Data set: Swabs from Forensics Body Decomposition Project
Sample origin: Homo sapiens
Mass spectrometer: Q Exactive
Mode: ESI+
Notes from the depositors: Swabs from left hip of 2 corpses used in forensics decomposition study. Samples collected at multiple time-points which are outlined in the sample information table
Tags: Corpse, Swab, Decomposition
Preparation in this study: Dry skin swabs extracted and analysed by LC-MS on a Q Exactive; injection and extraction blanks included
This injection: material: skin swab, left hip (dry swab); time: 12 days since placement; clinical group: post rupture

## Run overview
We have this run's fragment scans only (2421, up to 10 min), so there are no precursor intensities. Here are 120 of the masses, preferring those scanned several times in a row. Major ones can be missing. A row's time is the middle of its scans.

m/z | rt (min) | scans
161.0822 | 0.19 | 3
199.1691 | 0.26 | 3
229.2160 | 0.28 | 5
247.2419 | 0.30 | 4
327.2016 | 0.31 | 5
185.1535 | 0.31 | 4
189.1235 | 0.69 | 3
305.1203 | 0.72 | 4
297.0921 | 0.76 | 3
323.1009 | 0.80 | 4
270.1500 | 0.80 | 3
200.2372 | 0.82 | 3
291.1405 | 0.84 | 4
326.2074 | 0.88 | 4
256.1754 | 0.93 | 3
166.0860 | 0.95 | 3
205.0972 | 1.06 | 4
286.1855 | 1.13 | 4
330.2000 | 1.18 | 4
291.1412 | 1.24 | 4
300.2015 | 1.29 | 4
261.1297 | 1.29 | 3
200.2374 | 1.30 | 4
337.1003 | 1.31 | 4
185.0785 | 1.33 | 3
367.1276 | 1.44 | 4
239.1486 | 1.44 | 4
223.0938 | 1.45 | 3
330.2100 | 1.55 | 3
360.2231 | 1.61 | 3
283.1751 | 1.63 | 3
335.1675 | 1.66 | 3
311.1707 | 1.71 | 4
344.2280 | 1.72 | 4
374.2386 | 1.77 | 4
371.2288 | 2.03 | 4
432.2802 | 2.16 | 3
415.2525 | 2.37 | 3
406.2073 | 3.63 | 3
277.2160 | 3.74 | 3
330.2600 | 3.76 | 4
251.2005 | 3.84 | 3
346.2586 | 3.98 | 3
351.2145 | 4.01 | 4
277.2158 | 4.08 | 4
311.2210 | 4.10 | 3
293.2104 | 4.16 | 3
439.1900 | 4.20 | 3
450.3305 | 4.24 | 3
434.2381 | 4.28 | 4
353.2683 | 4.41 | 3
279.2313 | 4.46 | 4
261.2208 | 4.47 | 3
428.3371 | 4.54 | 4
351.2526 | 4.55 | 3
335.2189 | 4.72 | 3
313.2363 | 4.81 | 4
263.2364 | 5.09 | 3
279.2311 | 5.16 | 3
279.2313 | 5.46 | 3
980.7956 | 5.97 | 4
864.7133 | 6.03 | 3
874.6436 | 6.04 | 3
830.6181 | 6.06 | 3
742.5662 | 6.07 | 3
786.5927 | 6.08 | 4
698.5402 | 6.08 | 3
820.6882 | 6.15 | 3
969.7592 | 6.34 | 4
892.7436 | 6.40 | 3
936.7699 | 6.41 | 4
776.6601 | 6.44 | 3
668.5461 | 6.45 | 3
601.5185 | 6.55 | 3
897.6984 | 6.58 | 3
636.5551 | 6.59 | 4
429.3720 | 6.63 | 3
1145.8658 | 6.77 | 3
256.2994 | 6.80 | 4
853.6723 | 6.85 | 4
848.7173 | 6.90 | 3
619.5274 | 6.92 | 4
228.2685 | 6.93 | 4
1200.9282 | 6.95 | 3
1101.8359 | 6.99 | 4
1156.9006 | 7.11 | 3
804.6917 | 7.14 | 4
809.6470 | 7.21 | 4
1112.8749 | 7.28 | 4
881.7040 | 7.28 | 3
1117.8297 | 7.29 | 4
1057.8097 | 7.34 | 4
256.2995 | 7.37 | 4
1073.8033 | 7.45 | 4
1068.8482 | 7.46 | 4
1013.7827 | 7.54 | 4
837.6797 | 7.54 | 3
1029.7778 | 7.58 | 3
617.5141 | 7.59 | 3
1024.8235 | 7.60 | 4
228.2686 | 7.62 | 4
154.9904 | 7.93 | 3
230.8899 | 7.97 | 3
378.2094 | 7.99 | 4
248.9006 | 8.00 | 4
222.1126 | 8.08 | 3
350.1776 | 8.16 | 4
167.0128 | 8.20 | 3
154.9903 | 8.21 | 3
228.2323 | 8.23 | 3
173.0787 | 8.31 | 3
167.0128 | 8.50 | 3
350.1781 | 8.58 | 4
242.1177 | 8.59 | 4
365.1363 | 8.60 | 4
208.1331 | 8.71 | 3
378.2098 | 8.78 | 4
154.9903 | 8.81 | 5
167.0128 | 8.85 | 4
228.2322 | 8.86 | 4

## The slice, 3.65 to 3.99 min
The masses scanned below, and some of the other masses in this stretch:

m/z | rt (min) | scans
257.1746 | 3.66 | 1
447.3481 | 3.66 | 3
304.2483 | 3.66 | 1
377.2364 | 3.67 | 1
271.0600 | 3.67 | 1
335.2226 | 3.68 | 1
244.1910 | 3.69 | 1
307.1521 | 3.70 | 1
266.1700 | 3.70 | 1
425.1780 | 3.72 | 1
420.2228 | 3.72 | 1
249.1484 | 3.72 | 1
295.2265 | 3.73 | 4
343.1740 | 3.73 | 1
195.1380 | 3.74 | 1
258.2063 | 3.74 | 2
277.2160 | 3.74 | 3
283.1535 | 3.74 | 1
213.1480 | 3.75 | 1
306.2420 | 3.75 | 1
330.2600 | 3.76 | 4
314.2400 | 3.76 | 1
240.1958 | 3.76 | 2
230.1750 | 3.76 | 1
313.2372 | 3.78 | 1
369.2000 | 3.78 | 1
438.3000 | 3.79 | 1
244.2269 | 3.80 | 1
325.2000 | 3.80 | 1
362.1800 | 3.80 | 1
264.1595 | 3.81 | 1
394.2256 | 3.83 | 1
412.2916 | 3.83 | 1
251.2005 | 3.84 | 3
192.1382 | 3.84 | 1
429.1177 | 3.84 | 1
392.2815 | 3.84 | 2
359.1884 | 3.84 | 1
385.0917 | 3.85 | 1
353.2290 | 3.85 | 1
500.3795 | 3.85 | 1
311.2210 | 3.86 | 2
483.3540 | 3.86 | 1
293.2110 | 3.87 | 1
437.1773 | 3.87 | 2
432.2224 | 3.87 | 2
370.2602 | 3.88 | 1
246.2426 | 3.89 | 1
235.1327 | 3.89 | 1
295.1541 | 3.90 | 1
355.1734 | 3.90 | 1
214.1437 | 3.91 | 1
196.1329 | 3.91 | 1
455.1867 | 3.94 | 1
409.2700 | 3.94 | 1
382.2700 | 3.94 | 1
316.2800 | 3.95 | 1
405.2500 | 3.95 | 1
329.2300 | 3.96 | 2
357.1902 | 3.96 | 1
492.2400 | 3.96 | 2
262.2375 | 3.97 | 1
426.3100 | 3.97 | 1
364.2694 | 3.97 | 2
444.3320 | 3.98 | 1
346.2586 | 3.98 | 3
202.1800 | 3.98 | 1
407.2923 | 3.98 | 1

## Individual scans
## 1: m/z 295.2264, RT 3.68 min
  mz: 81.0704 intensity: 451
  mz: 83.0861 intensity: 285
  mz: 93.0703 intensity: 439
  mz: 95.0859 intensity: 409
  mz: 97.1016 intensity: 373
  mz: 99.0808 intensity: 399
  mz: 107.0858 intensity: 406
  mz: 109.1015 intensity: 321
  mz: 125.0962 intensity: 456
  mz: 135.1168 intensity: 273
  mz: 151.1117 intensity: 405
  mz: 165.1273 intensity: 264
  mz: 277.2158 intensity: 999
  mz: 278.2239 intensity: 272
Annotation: Level 3: C18H30O3 | [M+H]+ | FA 18:3;O or isomer. Belongs to fatty acid.
Peaks:
- 81.0704 C6H9+
- 83.0861 C6H11+
- 93.0703 C7H9+
- 95.0859 C7H11+
- 97.1016 C7H13+
- 99.0808 C6H11O+
- 107.0858 C8H11+
- 109.1015 C8H13+
- 125.0962 C8H13O+
- 135.1168 C10H15+
- 151.1117 C10H15O+
- 165.1273 C11H17O+
- 277.2158 C18H29O2+ (loss of H2O)
- 278.2239 C18H30O2+•

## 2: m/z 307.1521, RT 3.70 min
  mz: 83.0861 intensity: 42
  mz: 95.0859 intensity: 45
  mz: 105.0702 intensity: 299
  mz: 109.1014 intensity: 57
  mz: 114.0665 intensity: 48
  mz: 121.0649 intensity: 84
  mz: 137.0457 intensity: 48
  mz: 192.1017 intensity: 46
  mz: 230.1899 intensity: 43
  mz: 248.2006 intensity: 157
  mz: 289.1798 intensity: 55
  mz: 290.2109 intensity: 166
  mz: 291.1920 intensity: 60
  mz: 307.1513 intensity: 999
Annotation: Ion C15H24NaO5+, likely [M+Na]+ of C15H24O5; structure open. Estimated probability 0.97.
Peaks:
- 83.0861 C6H11+
- 95.0859 C7H11+
- 105.0702 C8H9+
- 109.1014 C8H13+
- 121.0649 C8H9O+
- 137.0457 C4H9O5+
- 307.1513 C15H24NaO5+ precursor
Chance of each structure for C15H24O5 [M+Na]+:
- CC1CCC2C(C)C(O)OC3OCC4(C)CC1C32OO4 (0.10)
- CC1CCC2C(C)CCC3C(C)C(=O)OC(O1)C23OO (0.06)
- Dihydroartemisinin, CC1CCC2C(C)C(O)OC3OC4(C)CCC1C32OO4 (0.03)
- not listed (0.81)

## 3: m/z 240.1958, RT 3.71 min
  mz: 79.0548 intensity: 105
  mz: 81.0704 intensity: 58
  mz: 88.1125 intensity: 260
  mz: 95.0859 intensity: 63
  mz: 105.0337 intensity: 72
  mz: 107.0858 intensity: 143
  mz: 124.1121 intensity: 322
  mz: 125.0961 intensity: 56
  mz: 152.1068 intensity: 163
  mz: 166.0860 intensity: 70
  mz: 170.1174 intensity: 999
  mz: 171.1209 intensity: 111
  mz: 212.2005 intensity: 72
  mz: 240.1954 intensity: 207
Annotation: The ion is C14H26NO2+. Estimated probability 0.97.
Peaks:
- 79.0548 C6H7+
- 81.0704 C6H9+
- 88.1125 C5H14N+
- 95.0859 C7H11+
- 105.0337 C7H5O+
- 107.0858 C8H11+
- 124.1121 C8H14N+
- 125.0961 C8H13O+
- 152.1068 C9H14NO+ (loss of C5H12O)
- 170.1174 C9H16NO2+ (loss of C5H10)
- 212.2005 C13H26NO+ (loss of CO)
- 240.1954 C14H26NO2+ precursor
Chance of each structure for C14H27NO3 [M+H-H2O]+:
- 9-oxo-9-(pentylamino)nonanoic acid, CCCCCNC(=O)CCCCCCCC(=O)O (0.09)
- CCC(C)CNC(=O)CCCCCCCC(=O)O (in silico) (0.05)
- not listed (0.86)

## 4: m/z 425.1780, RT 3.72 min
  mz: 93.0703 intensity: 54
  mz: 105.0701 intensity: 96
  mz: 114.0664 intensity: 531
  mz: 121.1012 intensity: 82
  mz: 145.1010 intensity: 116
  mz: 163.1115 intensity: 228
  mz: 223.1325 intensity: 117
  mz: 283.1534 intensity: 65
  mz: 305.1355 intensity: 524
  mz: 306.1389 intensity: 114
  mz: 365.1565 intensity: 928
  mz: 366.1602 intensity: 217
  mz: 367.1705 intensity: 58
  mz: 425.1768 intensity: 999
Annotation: Ion C19H30NaO9+, likely [M+Na]+ of C19H30O9; structure open. Estimated probability 0.94.
Peaks:
- 93.0703 C7H9+
- 105.0701 C8H9+
- 145.1010 C11H13+
- 163.1115 C11H15O+
- 223.1325 C13H19O3+
- 305.1355 C15H22NaO5+
- 365.1565 C17H26NaO7+ (loss of C2H4O2)
- 425.1768 C19H30NaO9+ precursor
Chance of each structure for C19H30O9 [M+Na]+:
- CCC(OC(C)=O)C(C)C1OC(OC(C)=O)(C(=O)OC)CC(OC(C)=O)C1C (0.07)
- CC(=O)OCC(OC(C)=O)C(OC(C)=O)C1OC(C)(C)CC(OC(C)=O)C1C (0.05)
- CCC(OC(C)=O)C(OC(C)=O)C1OC(C)(C(=O)OC)CC(OC(C)=O)C1C (0.04)
- CCC(OC(C)=O)C(OC(C)=O)C1OC(OC(C)=O)(C(=O)OC)CC(C)C1C (0.04)
- not listed (0.80)

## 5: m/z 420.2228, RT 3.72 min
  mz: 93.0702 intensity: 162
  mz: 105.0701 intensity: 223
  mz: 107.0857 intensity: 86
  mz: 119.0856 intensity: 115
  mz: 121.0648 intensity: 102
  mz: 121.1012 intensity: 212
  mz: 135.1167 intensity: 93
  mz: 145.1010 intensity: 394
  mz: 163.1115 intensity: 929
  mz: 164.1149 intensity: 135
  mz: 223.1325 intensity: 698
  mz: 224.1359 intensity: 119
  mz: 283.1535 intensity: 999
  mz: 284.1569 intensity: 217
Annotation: Appears at about the same time as scan 4, and together they fit one molecule, C19H30O9, as [M+Na]+ there and [M+NH4]+ here. So this ion is probably C19H34NO9+.
Peaks:
- 93.0702 C7H9+
- 105.0701 C8H9+
- 107.0857 C8H11+
- 119.0856 C9H11+
- 121.0648 C8H9O+
- 135.1167 C10H15+
- 145.1010 C11H13+
- 163.1115 C11H15O+
- 223.1325 C13H19O3+
- 283.1535 C15H23O5+
Chance of each structure for C19H30O9 [M+NH4]+:
- CC(=O)OCC(OC(C)=O)C(OC(C)=O)C1OC(C)(C)CC(OC(C)=O)C1C (0.07)
- CCC(OC(C)=O)C(C)C1OC(OC(C)=O)(C(=O)OC)CC(OC(C)=O)C1C (0.03)
- not listed (0.90)

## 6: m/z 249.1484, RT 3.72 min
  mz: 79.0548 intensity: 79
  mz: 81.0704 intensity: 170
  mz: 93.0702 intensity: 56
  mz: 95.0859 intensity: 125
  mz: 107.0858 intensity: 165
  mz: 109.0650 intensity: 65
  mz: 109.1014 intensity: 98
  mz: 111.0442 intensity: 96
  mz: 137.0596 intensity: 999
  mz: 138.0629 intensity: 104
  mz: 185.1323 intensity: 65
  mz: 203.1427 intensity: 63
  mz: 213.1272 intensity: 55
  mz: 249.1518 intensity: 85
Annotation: The ion is C15H21O3+. Estimated probability 1.00.
Peaks:
- 79.0548 C6H7+
- 81.0704 C6H9+
- 93.0702 C7H9+
- 95.0859 C7H11+
- 107.0858 C8H11+
- 109.0650 C7H9O+
- 109.1014 C8H13+
- 111.0442 C6H7O2+
- 137.0596 C8H9O2+
- 185.1323 C14H17+ (loss of CH2O2 + H2O)
- 203.1427 C14H19O+ (loss of CH2O2)
- 213.1272 C15H17O+ (loss of 2 H2O)
- 249.1518 C15H21O3+ precursor

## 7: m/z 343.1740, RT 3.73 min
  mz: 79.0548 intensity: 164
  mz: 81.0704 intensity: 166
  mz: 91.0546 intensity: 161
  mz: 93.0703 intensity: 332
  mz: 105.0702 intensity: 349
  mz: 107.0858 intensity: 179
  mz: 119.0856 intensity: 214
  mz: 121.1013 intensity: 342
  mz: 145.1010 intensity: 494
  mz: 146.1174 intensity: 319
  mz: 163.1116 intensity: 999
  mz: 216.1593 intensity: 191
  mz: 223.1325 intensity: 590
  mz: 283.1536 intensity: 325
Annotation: Ion C17H27O7+, likely [M+H]+ of C17H26O7; structure open. Estimated probability 0.99. Class: Carboxylic acids and derivatives.
Peaks:
- 79.0548 C6H7+
- 81.0704 C6H9+
- 91.0546 C7H7+
- 93.0703 C7H9+
- 105.0702 C8H9+
- 107.0858 C8H11+
- 119.0856 C9H11+
- 145.1010 C11H13+
- 163.1116 C11H15O+
- 223.1325 C13H19O3+
- 283.1536 C15H23O5+ (loss of C2H4O2)

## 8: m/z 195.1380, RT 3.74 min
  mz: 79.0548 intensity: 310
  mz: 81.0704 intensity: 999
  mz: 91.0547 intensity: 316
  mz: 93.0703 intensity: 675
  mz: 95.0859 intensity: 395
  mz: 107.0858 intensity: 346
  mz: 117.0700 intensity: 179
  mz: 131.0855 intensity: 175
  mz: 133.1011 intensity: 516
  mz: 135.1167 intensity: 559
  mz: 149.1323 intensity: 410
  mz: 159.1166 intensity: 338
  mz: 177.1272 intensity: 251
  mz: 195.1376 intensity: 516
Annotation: The ion is C12H19O2+. Estimated probability 1.00.
Peaks:
- 79.0548 C6H7+
- 81.0704 C6H9+
- 91.0547 C7H7+
- 93.0703 C7H9+
- 95.0859 C7H11+
- 107.0858 C8H11+ (loss of C4H8O2)
- 117.0700 C9H9+
- 131.0855 C10H11+
- 135.1167 C10H15+ (loss of C2H4O2)
- 149.1323 C11H17+ (loss of CH2O2)
- 159.1166 C12H15+ (loss of 2 H2O)
- 177.1272 C12H17O+ (loss of H2O)
- 195.1376 C12H19O2+ precursor

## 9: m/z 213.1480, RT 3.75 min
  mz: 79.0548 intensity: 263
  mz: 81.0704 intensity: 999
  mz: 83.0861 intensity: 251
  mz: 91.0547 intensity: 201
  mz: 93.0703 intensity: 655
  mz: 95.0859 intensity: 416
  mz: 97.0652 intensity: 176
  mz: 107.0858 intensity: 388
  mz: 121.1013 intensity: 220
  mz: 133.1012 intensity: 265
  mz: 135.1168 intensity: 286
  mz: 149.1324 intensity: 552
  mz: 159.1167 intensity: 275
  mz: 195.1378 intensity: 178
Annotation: Formula only (level 4): ion C12H21O3+; adduct uncertain.
Peaks:
- 79.0548 C6H7+
- 81.0704 C6H9+
- 83.0861 C6H11+
- 91.0547 C7H7+
- 93.0703 C7H9+
- 95.0859 C7H11+
- 97.0652 C6H9O+
- 107.0858 C8H11+
- 135.1168 C10H15+ (loss of C2H6O3)
- 149.1324 C11H17+ (loss of CH2O2 + H2O)
- 159.1167 C12H15+ (loss of 3 H2O)
- 195.1378 C12H19O2+ (loss of H2O)

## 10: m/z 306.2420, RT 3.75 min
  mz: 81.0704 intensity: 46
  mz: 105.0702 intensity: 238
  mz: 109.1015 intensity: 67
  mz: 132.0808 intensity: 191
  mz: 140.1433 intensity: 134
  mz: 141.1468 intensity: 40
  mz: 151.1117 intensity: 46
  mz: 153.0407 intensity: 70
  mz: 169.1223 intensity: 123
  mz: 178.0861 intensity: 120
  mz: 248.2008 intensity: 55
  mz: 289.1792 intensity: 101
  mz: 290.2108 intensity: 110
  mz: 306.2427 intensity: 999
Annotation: The ion is C19H32NO2+. Estimated probability 0.97.
Peaks:
- 81.0704 C6H9+
- 105.0702 C8H9+
- 109.1015 C8H13+
- 132.0808 C9H10N+
- 140.1433 C9H18N+
- 151.1117 C10H15O+
- 169.1223 C10H17O2+
- 178.0861 C10H12NO2+
- 248.2008 C16H26NO+ (loss of C3H6O)
- 290.2108 C18H28NO2+ (loss of CH4)
- 306.2427 C19H32NO2+ precursor

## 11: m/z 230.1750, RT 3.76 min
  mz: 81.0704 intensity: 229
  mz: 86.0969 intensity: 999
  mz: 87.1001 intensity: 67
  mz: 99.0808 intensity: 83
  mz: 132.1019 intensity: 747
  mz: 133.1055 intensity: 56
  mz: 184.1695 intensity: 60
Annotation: Ion C12H24NO3+, likely [M+H]+ of C12H23NO3; structure open. Estimated probability 0.98. Class: Carboxylic acids and derivatives.
Peaks:
- 81.0704 C6H9+
- 86.0969 C5H12N+
- 99.0808 C6H11O+
- 132.1019 C6H14NO2+ (loss of C6H10O)
- 184.1695 C11H22NO+ (loss of CH2O2)

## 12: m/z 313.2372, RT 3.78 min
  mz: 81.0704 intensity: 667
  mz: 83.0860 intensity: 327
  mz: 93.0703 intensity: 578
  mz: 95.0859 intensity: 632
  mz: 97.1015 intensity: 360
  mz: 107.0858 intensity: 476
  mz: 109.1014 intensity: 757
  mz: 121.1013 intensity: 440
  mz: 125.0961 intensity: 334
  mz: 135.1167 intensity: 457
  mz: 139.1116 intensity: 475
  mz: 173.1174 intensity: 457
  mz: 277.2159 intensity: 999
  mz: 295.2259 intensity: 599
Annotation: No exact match. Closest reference: FA 18:2;O3 ([M+H-H2O]+ 311.2217), shifted by +2.0157 (+H2). That gives C18H33O4+. The link is tentative.
Peaks:
- 81.0704 C6H9+
- 83.0860 C6H11+
- 93.0703 C7H9+
- 95.0859 C7H11+
- 97.1015 C7H13+
- 107.0858 C8H11+
- 109.1014 C8H13+
- 125.0961 C8H13O+
- 135.1167 C10H15+
- 139.1116 C9H15O+
- 277.2159 C18H29O2+ (loss of 2 H2O)
- 295.2259 C18H31O3+ (loss of H2O)

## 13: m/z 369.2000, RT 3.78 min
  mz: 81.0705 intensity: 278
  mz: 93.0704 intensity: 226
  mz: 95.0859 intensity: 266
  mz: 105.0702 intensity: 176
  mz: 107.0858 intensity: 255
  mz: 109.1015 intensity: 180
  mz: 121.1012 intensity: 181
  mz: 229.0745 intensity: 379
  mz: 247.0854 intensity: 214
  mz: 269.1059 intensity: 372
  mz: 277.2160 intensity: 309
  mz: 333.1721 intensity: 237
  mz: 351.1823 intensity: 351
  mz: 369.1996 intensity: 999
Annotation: By mass alone: 109.1015 C8H13+, 107.0858 C8H11+, 105.0702 C8H9+, 95.0859 C7H11+, 93.0704 C7H9+, 81.0705 C6H9+. No confident formula. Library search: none.

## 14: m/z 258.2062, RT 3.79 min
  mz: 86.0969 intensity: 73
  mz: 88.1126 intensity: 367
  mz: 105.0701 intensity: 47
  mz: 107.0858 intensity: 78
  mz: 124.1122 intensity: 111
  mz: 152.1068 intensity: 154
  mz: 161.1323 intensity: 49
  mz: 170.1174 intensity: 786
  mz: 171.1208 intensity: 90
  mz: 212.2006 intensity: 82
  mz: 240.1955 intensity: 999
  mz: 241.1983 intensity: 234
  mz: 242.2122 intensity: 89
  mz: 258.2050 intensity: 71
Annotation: Ion C14H28NO3+, likely [M+H]+ of C14H27NO3; structure open. Estimated probability 0.97. Class: Fatty Acyls.
Peaks:
- 86.0969 C5H12N+
- 88.1126 C5H14N+
- 105.0701 C8H9+
- 107.0858 C8H11+
- 124.1122 C8H14N+
- 161.1323 C12H17+
- 170.1174 C9H16NO2+ (loss of C5H12O)
- 212.2006 C13H26NO+ (loss of CH2O2)
- 240.1955 C14H26NO2+ (loss of H2O)
- 258.2050 C14H28NO3+ precursor
Chance of each structure for C14H27NO3 [M+H]+:
- 9-oxo-9-(pentylamino)nonanoic acid, CCCCCNC(=O)CCCCCCCC(=O)O (0.26)
- CCC(C)CNC(=O)CCCCCCCC(=O)O (in silico) (0.07)
- not listed (0.67)

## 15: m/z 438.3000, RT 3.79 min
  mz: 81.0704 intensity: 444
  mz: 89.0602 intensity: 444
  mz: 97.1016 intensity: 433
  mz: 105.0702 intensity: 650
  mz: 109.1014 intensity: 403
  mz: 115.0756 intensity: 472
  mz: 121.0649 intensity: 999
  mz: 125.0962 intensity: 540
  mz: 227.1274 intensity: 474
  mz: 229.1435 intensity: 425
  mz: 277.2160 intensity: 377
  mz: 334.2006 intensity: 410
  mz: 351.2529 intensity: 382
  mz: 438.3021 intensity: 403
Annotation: Ion formula probably C28H40NO3+. Estimated probability 0.81.
Peaks:
- 81.0704 C6H9+
- 97.1016 C7H13+
- 105.0702 C8H9+
- 109.1014 C8H13+
- 115.0756 C6H11O2+
- 121.0649 C8H9O+
- 125.0962 C8H13O+
- 277.2160 C18H29O2+
- 438.3021 C28H40NO3+ precursor

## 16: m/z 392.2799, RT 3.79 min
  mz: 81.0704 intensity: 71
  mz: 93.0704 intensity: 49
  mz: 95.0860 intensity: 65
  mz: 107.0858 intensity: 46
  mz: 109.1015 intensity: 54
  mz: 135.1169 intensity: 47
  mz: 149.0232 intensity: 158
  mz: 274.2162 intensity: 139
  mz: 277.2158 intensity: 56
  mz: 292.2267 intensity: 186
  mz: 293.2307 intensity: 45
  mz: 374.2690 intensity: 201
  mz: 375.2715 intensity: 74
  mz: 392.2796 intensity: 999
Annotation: Formula only (level 4): ion C23H38NO4+; adduct uncertain.
Peaks:
- 81.0704 C6H9+
- 93.0704 C7H9+
- 95.0860 C7H11+
- 107.0858 C8H11+
- 109.1015 C8H13+
- 135.1169 C10H15+
- 149.0232 C8H5O3+
- 274.2162 C18H28NO+
- 277.2158 C18H29O2+
- 292.2267 C18H30NO2+
- 374.2690 C23H36NO3+ (loss of H2O)
- 392.2796 C23H38NO4+ precursor

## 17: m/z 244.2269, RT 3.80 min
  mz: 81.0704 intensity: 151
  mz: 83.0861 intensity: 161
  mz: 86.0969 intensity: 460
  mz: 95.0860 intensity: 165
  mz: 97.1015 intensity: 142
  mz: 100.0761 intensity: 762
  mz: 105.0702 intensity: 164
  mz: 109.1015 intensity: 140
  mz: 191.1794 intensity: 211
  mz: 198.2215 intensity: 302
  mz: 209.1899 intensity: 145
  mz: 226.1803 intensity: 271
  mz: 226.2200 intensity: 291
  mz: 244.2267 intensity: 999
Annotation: Ion C14H30NO2+, likely [M+H]+ of C14H29NO2; structure open. Estimated probability 0.91.
Peaks:
- 81.0704 C6H9+
- 83.0861 C6H11+
- 86.0969 C5H12N+
- 95.0860 C7H11+
- 97.1015 C7H13+
- 100.0761 C5H10NO+
- 105.0702 C8H9+
- 109.1015 C8H13+
- 191.1794 C14H23+ (loss of 2 H2O + NH3)
- 198.2215 C13H28N+ (loss of CH2O2)
- 209.1899 C14H25O+ (loss of H2O + NH3)
- 244.2267 C14H30NO2+ precursor

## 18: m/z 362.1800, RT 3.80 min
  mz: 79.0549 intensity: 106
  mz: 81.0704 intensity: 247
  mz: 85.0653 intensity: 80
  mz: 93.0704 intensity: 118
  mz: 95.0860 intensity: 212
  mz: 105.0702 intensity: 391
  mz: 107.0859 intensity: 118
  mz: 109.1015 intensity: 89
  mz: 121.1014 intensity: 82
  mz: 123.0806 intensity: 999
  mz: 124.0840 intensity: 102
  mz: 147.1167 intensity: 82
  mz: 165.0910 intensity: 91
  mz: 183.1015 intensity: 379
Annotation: Ion C16H28NO8+, likely [M+NH4]+ of C16H24O8; structure open. Estimated probability 0.97. Class: Carboxylic acids and derivatives.
Peaks:
- 79.0549 C6H7+
- 81.0704 C6H9+
- 85.0653 C5H9O+
- 93.0704 C7H9+
- 95.0860 C7H11+
- 105.0702 C8H9+
- 107.0859 C8H11+
- 109.1015 C8H13+
- 123.0806 C8H11O+
- 147.1167 C11H15+
- 165.0910 C10H13O2+
- 183.1015 C10H15O3+

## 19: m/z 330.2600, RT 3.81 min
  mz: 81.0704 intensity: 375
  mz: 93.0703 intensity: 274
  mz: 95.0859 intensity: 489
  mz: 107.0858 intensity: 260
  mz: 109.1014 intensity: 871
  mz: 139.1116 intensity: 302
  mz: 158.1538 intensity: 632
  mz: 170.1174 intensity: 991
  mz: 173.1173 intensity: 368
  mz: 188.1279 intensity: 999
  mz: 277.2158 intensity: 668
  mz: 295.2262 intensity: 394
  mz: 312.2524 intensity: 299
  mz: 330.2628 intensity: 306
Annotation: By mass alone: 109.1014 C8H13+, 107.0858 C8H11+, 95.0859 C7H11+, 93.0703 C7H9+, 81.0704 C6H9+. No confident formula. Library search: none.

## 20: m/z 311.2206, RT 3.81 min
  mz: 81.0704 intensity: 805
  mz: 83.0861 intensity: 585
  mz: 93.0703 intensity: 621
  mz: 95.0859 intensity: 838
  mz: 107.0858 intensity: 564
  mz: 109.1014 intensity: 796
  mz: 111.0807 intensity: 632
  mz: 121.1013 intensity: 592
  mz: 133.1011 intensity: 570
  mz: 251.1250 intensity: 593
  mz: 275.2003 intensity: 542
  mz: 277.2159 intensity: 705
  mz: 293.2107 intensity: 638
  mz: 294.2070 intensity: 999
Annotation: The ion is C18H31O4+. Estimated probability 0.98.
Peaks:
- 81.0704 C6H9+
- 83.0861 C6H11+
- 93.0703 C7H9+
- 95.0859 C7H11+
- 107.0858 C8H11+
- 109.1014 C8H13+
- 111.0807 C7H11O+
- 275.2003 C18H27O2+ (loss of 2 H2O)
- 293.2107 C18H29O3+ (loss of H2O)
Chance of each structure for C18H30O4 [M+H]+:
- 12-[(Z)-1-hydroxyhex-3-enoxy]dodeca-9,11-dienoic acid, CCC=CCC(O)OC=CC=CCCCCCCCC(=O)O (0.06)
- CCC=CCC=CC=COC(O)CCCCCCCC(=O)O (0.04)
- not listed (0.90)

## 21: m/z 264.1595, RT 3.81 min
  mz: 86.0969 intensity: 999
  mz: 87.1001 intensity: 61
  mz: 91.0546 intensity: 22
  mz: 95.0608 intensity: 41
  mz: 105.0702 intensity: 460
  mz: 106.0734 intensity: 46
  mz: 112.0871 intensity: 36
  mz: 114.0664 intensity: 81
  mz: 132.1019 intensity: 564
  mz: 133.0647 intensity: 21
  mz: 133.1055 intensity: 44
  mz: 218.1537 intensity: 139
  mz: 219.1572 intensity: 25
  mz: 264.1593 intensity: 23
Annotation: Ion C15H22NO3+, likely [M+H]+ of C15H21NO3; structure open. Estimated probability 0.98. Class: Carboxylic acids and derivatives.
Peaks:
- 86.0969 C5H12N+
- 105.0702 C8H9+
- 132.1019 C6H14NO2+
- 218.1537 C14H20NO+ (loss of CH2O2)
- 264.1593 C15H22NO3+ precursor

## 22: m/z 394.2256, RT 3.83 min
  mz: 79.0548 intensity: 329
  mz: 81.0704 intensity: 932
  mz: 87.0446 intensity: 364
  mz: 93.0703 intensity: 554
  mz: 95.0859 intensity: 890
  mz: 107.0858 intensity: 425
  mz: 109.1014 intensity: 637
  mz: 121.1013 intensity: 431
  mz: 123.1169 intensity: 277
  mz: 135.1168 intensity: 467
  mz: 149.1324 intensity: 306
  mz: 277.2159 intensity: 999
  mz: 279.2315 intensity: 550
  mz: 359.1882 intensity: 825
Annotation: Ion C18H36NO6S+, likely [M+NH4]+ of C18H32O6S; structure open. Estimated probability 0.89. Class: Fatty Acyls.
Peaks:
- 79.0548 C6H7+
- 81.0704 C6H9+
- 87.0446 C4H7O2+
- 93.0703 C7H9+
- 95.0859 C7H11+
- 107.0858 C8H11+
- 109.1014 C8H13+
- 123.1169 C9H15+
- 135.1168 C10H15+
- 149.1324 C11H17+
- 359.1882 C18H31O5S+ (loss of H2O + NH3)

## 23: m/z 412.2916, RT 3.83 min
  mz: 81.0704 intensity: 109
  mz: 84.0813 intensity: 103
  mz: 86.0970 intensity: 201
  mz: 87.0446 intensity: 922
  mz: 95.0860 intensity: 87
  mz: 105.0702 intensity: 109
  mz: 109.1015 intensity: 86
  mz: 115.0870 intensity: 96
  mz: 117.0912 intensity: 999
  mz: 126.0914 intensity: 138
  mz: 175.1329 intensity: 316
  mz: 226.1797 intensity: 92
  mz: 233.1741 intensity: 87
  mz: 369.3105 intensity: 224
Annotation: Ion formula probably C19H42NO8+. A better scan would help confirm this. Estimated probability 0.86.
Peaks:
- 81.0704 C6H9+
- 87.0446 C4H7O2+
- 95.0860 C7H11+
- 105.0702 C8H9+
- 109.1015 C8H13+
- 117.0912 C6H13O2+
- 175.1329 C9H19O3+
- 226.1797 C13H24NO2+
- 233.1741 C12H25O4+

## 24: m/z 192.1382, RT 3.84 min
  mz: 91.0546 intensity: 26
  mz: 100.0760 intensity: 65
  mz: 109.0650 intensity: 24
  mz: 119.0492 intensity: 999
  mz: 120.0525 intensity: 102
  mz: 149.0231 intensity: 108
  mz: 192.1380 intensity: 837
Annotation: The ion is C12H18NO+. Estimated probability 1.00. Class: Benzene and substituted derivatives.
Peaks:
- 100.0760 C5H10NO+ (loss of C7H8)
- 119.0492 C8H7O+ (loss of C4H11N)
- 192.1380 C12H18NO+ precursor

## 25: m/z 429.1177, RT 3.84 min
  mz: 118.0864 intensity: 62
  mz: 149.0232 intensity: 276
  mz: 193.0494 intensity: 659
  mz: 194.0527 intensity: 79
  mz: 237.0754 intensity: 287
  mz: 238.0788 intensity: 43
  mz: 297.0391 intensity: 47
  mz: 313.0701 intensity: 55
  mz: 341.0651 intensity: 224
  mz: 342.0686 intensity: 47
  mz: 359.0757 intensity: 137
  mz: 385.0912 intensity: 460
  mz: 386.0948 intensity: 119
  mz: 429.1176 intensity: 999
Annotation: The ion is C22H21O9+. Estimated probability 0.95. Class: Carboxylic acids and derivatives.
Peaks:
- 149.0232 C8H5O3+
- 193.0494 C10H9O4+
- 237.0754 C12H13O5+
- 297.0391 C16H9O6+
- 313.0701 C17H13O6+
- 341.0651 C18H13O7+ (loss of C4H8O2)
- 359.0757 C18H15O8+ (loss of C4H6O)
- 385.0912 C20H17O8+ (loss of C2H4O)
- 429.1176 C22H21O9+ precursor

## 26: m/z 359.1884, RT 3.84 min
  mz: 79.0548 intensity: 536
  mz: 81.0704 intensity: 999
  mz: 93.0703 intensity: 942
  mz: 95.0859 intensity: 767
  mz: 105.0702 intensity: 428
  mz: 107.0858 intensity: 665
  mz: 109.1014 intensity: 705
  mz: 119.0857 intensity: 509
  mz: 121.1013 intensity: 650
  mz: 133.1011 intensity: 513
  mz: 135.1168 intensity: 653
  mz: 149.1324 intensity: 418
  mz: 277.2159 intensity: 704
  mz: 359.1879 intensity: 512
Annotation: Comes out with scan 22, and the two masses fit one molecule, C18H32O6S, as [M+NH4]+ there and [M+H-H2O]+ here. From this scan alone: By mass alone: 149.1324 C11H17+, 135.1168 C10H15+, 119.0857 C9H11+, 109.1014 C8H13+, 107.0858 C8H11+, 105.0702 C8H9+, 95.0859 C7H11+, 93.0703 C7H9+, 81.0704 C6H9+, 79.0548 C6H7+. Formula candidates: C18H31O5S+, score 0.33. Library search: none.

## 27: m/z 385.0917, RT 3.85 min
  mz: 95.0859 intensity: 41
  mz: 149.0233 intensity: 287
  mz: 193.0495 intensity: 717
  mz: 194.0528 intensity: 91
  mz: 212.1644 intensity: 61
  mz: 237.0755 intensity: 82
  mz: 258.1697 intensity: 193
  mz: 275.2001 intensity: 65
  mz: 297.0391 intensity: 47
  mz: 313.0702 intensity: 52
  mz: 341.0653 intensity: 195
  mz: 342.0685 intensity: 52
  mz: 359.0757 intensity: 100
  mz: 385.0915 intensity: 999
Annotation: The ion is C20H17O8+. Estimated probability 0.98.
Peaks:
- 149.0233 C8H5O3+
- 193.0495 C10H9O4+
- 237.0755 C12H13O5+
- 297.0391 C16H9O6+ (loss of C4H8O2)
- 313.0702 C17H13O6+ (loss of C3H4O2)
- 341.0653 C18H13O7+ (loss of C2H4O)
- 359.0757 C18H15O8+ (loss of C2H2)
- 385.0915 C20H17O8+ precursor

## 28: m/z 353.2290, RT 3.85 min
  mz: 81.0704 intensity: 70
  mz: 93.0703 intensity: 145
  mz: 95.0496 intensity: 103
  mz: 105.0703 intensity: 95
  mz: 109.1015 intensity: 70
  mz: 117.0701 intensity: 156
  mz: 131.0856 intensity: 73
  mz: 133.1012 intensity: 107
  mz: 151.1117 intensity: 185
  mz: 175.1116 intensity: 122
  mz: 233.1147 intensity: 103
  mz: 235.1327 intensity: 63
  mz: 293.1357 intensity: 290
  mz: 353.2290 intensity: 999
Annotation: Ion C18H34NaO5+, likely [M+Na]+ of C18H34O5; structure open. Estimated probability 0.71.
Peaks:
- 81.0704 C6H9+
- 93.0703 C7H9+
- 95.0496 C6H7O+
- 105.0703 C8H9+
- 109.1015 C8H13+
- 117.0701 C9H9+
- 131.0856 C10H11+
- 151.1117 C10H15O+
- 175.1116 C12H15O+
- 353.2290 C18H34NaO5+ precursor

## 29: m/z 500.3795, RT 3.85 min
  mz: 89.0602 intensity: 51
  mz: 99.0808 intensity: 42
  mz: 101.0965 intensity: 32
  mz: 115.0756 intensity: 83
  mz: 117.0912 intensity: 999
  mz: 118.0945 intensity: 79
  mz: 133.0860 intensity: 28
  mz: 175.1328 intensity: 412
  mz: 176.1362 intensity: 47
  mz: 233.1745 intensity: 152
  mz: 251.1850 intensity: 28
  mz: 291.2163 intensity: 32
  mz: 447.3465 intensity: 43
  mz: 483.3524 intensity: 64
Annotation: Likely PPG (8), CC(O)COC(C)COC(C)COC(C)COC(C)COC(C)COC(C)COC(C)CO (C24H50O9, [M+NH4]+). Estimated probability 0.76. Class: Organooxygen compounds.
Peaks:
- 89.0602 C4H9O2+
- 99.0808 C6H11O+
- 115.0756 C6H11O2+
- 117.0912 C6H13O2+
- 175.1328 C9H19O3+
- 233.1745 C12H25O4+
- 483.3524 C24H51O9+ (loss of NH3)
Chance of each structure for C24H50O9 [M+NH4]+:
- PPG (8), CC(O)COC(C)COC(C)COC(C)COC(C)COC(C)COC(C)COC(C)CO (0.76)
- OCCCOCCCOCCCOCCCOCCCOCCCOCCCOCCCO (0.05)
- CC(O)COC(C)COC(C)COC(C)COCC(C)OCC(C)OCC(C)OCC(C)O (0.04)
- not listed (0.15)

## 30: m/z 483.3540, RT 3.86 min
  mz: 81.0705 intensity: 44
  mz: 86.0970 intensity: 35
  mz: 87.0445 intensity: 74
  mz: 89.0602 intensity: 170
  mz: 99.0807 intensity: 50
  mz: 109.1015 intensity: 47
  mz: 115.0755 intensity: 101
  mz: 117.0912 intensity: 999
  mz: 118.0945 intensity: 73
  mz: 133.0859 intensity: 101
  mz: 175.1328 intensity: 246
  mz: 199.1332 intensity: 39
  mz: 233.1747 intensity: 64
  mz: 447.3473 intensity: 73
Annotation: Appears at about the same time as scan 29, and the two masses fit one molecule, C24H50O9, as [M+NH4]+ there and [M+H]+ here. [M+H]+ of C24H50O9; best candidate, uncertain: PPG (8), CC(O)COC(C)COC(C)COC(C)COC(C)COC(C)COC(C)COC(C)CO. Estimated probability 0.61. Class: Organooxygen compounds.
Peaks:
- 81.0705 C6H9+
- 87.0445 C4H7O2+
- 89.0602 C4H9O2+
- 99.0807 C6H11O+
- 109.1015 C8H13+
- 115.0755 C6H11O2+
- 117.0912 C6H13O2+
- 175.1328 C9H19O3+
- 233.1747 C12H25O4+
Chance of each structure for C24H50O9 [M+H]+:
- PPG (8), CC(O)COC(C)COC(C)COC(C)COC(C)COC(C)COC(C)COC(C)CO (0.61)
- OCCCOCCCOCCCOCCCOCCCOCCCOCCCOCCCO (0.03)
- CC(O)COC(C)COC(C)COC(C)COCC(C)OCC(C)OCC(C)OCC(C)O (0.03)
- not listed (0.33)

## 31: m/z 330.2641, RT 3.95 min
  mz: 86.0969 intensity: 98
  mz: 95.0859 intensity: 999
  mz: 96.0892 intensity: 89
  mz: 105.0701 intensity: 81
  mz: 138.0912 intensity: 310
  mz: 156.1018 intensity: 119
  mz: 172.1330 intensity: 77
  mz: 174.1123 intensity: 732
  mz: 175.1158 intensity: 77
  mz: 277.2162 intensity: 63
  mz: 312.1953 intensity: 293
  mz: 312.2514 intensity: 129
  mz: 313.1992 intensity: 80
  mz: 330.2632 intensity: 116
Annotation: The ion is C18H36NO4+. Estimated probability 0.99.
Peaks:
- 86.0969 C5H12N+
- 95.0859 C7H11+
- 105.0701 C8H9+
- 138.0912 C8H12NO+
- 156.1018 C8H14NO2+
- 172.1330 C9H18NO2+
- 174.1123 C8H16NO3+
- 277.2162 C18H29O2+ (loss of 2 H2O + NH3)
- 330.2632 C18H36NO4+ precursor

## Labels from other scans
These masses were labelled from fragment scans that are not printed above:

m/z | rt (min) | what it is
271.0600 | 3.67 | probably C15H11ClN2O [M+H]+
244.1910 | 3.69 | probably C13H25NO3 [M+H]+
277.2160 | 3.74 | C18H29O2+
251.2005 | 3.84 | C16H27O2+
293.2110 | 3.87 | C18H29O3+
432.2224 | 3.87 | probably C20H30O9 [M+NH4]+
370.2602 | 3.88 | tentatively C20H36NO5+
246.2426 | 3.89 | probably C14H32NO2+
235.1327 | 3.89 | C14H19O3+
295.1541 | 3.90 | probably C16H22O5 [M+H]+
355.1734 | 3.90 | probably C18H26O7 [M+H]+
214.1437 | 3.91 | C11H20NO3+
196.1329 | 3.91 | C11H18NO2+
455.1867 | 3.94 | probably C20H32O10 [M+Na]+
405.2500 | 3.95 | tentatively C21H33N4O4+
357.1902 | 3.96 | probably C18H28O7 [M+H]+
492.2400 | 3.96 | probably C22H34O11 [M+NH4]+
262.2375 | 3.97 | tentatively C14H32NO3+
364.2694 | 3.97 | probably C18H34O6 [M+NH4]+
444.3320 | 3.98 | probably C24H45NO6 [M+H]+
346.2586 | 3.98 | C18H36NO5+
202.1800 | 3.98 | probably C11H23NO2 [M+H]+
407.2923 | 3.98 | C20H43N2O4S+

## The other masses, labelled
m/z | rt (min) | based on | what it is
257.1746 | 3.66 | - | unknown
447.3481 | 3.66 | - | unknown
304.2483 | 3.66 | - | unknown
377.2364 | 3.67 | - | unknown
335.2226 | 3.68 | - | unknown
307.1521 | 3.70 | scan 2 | probably C15H24O5 [M+Na]+
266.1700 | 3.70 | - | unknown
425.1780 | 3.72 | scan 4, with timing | probably [M+Na]+ of the molecule that gives 420.2228 (C19H30O9)
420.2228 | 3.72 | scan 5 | probably C19H30O9 [M+NH4]+
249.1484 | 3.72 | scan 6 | C15H21O3+
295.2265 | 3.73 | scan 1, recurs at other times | tentatively FA 18:3;O or an isomer, C18H30O3 [M+H]+ (perhaps background, or a peak's tail)
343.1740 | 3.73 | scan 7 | probably C17H26O7 [M+H]+
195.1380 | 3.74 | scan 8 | C12H19O2+
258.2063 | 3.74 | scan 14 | probably C14H27NO3 [M+H]+
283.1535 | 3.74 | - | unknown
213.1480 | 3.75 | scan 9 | C12H21O3+
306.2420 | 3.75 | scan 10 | C19H32NO2+
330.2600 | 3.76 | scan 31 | C18H36NO4+
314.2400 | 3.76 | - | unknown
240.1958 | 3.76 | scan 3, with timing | probably [M+H-H2O]+ of the molecule that gives 258.2063 (C14H27NO3)
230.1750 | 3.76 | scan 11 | probably C12H23NO3 [M+H]+
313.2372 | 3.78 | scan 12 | C18H33O4+
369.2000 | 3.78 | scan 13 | unknown
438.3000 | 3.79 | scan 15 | tentatively C28H40NO3+
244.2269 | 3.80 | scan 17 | probably C14H29NO2 [M+H]+
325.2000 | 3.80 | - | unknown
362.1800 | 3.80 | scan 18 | probably C16H24O8 [M+NH4]+
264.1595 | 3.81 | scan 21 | probably C15H21NO3 [M+H]+
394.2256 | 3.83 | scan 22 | probably C18H32O6S [M+NH4]+
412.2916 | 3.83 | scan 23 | tentatively C19H42NO8+
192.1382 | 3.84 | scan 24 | C12H18NO+
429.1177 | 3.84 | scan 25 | C22H21O9+
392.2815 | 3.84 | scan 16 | C23H38NO4+
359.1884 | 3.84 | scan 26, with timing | probably [M+H-H2O]+ of the molecule that gives 394.2256 (C18H32O6S)
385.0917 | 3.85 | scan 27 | C20H17O8+
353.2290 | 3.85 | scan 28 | probably C18H34O5 [M+Na]+
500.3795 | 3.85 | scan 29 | likely PPG (8), C24H50O9 [M+NH4]+, usually a lab contaminant
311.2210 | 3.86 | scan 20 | C18H31O4+
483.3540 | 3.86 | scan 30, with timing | probably [M+H]+ of the molecule that gives 500.3795 (likely PPG (8)), usually a lab contaminant
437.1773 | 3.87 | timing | probably [M+Na]+ of the molecule that gives 432.2224 (C20H30O9)
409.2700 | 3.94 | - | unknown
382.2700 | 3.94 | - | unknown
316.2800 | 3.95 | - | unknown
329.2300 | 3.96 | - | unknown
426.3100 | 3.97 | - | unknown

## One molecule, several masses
- At 3.72 min, 2 masses probably come from one molecule, C19H30O9: 420.2228 [M+NH4]+ and 425.1780 [M+Na]+.
- At 3.74 min, 2 masses probably come from one molecule, C14H27NO3: 258.2063 [M+H]+ and 240.1958 [M+H-H2O]+.
- At 3.83 min, 2 masses probably come from one molecule, C18H32O6S: 394.2256 [M+NH4]+ and 359.1884 [M+H-H2O]+.
- At 3.85 min, 2 masses probably come from one molecule, likely PPG (8) (C24H50O9), usually a lab contaminant: 500.3795 [M+NH4]+ and 483.3540 [M+H]+.
- At 3.87 min, 2 masses probably come from one molecule, C20H30O9: 432.2224 [M+NH4]+ and 437.1773 [M+Na]+.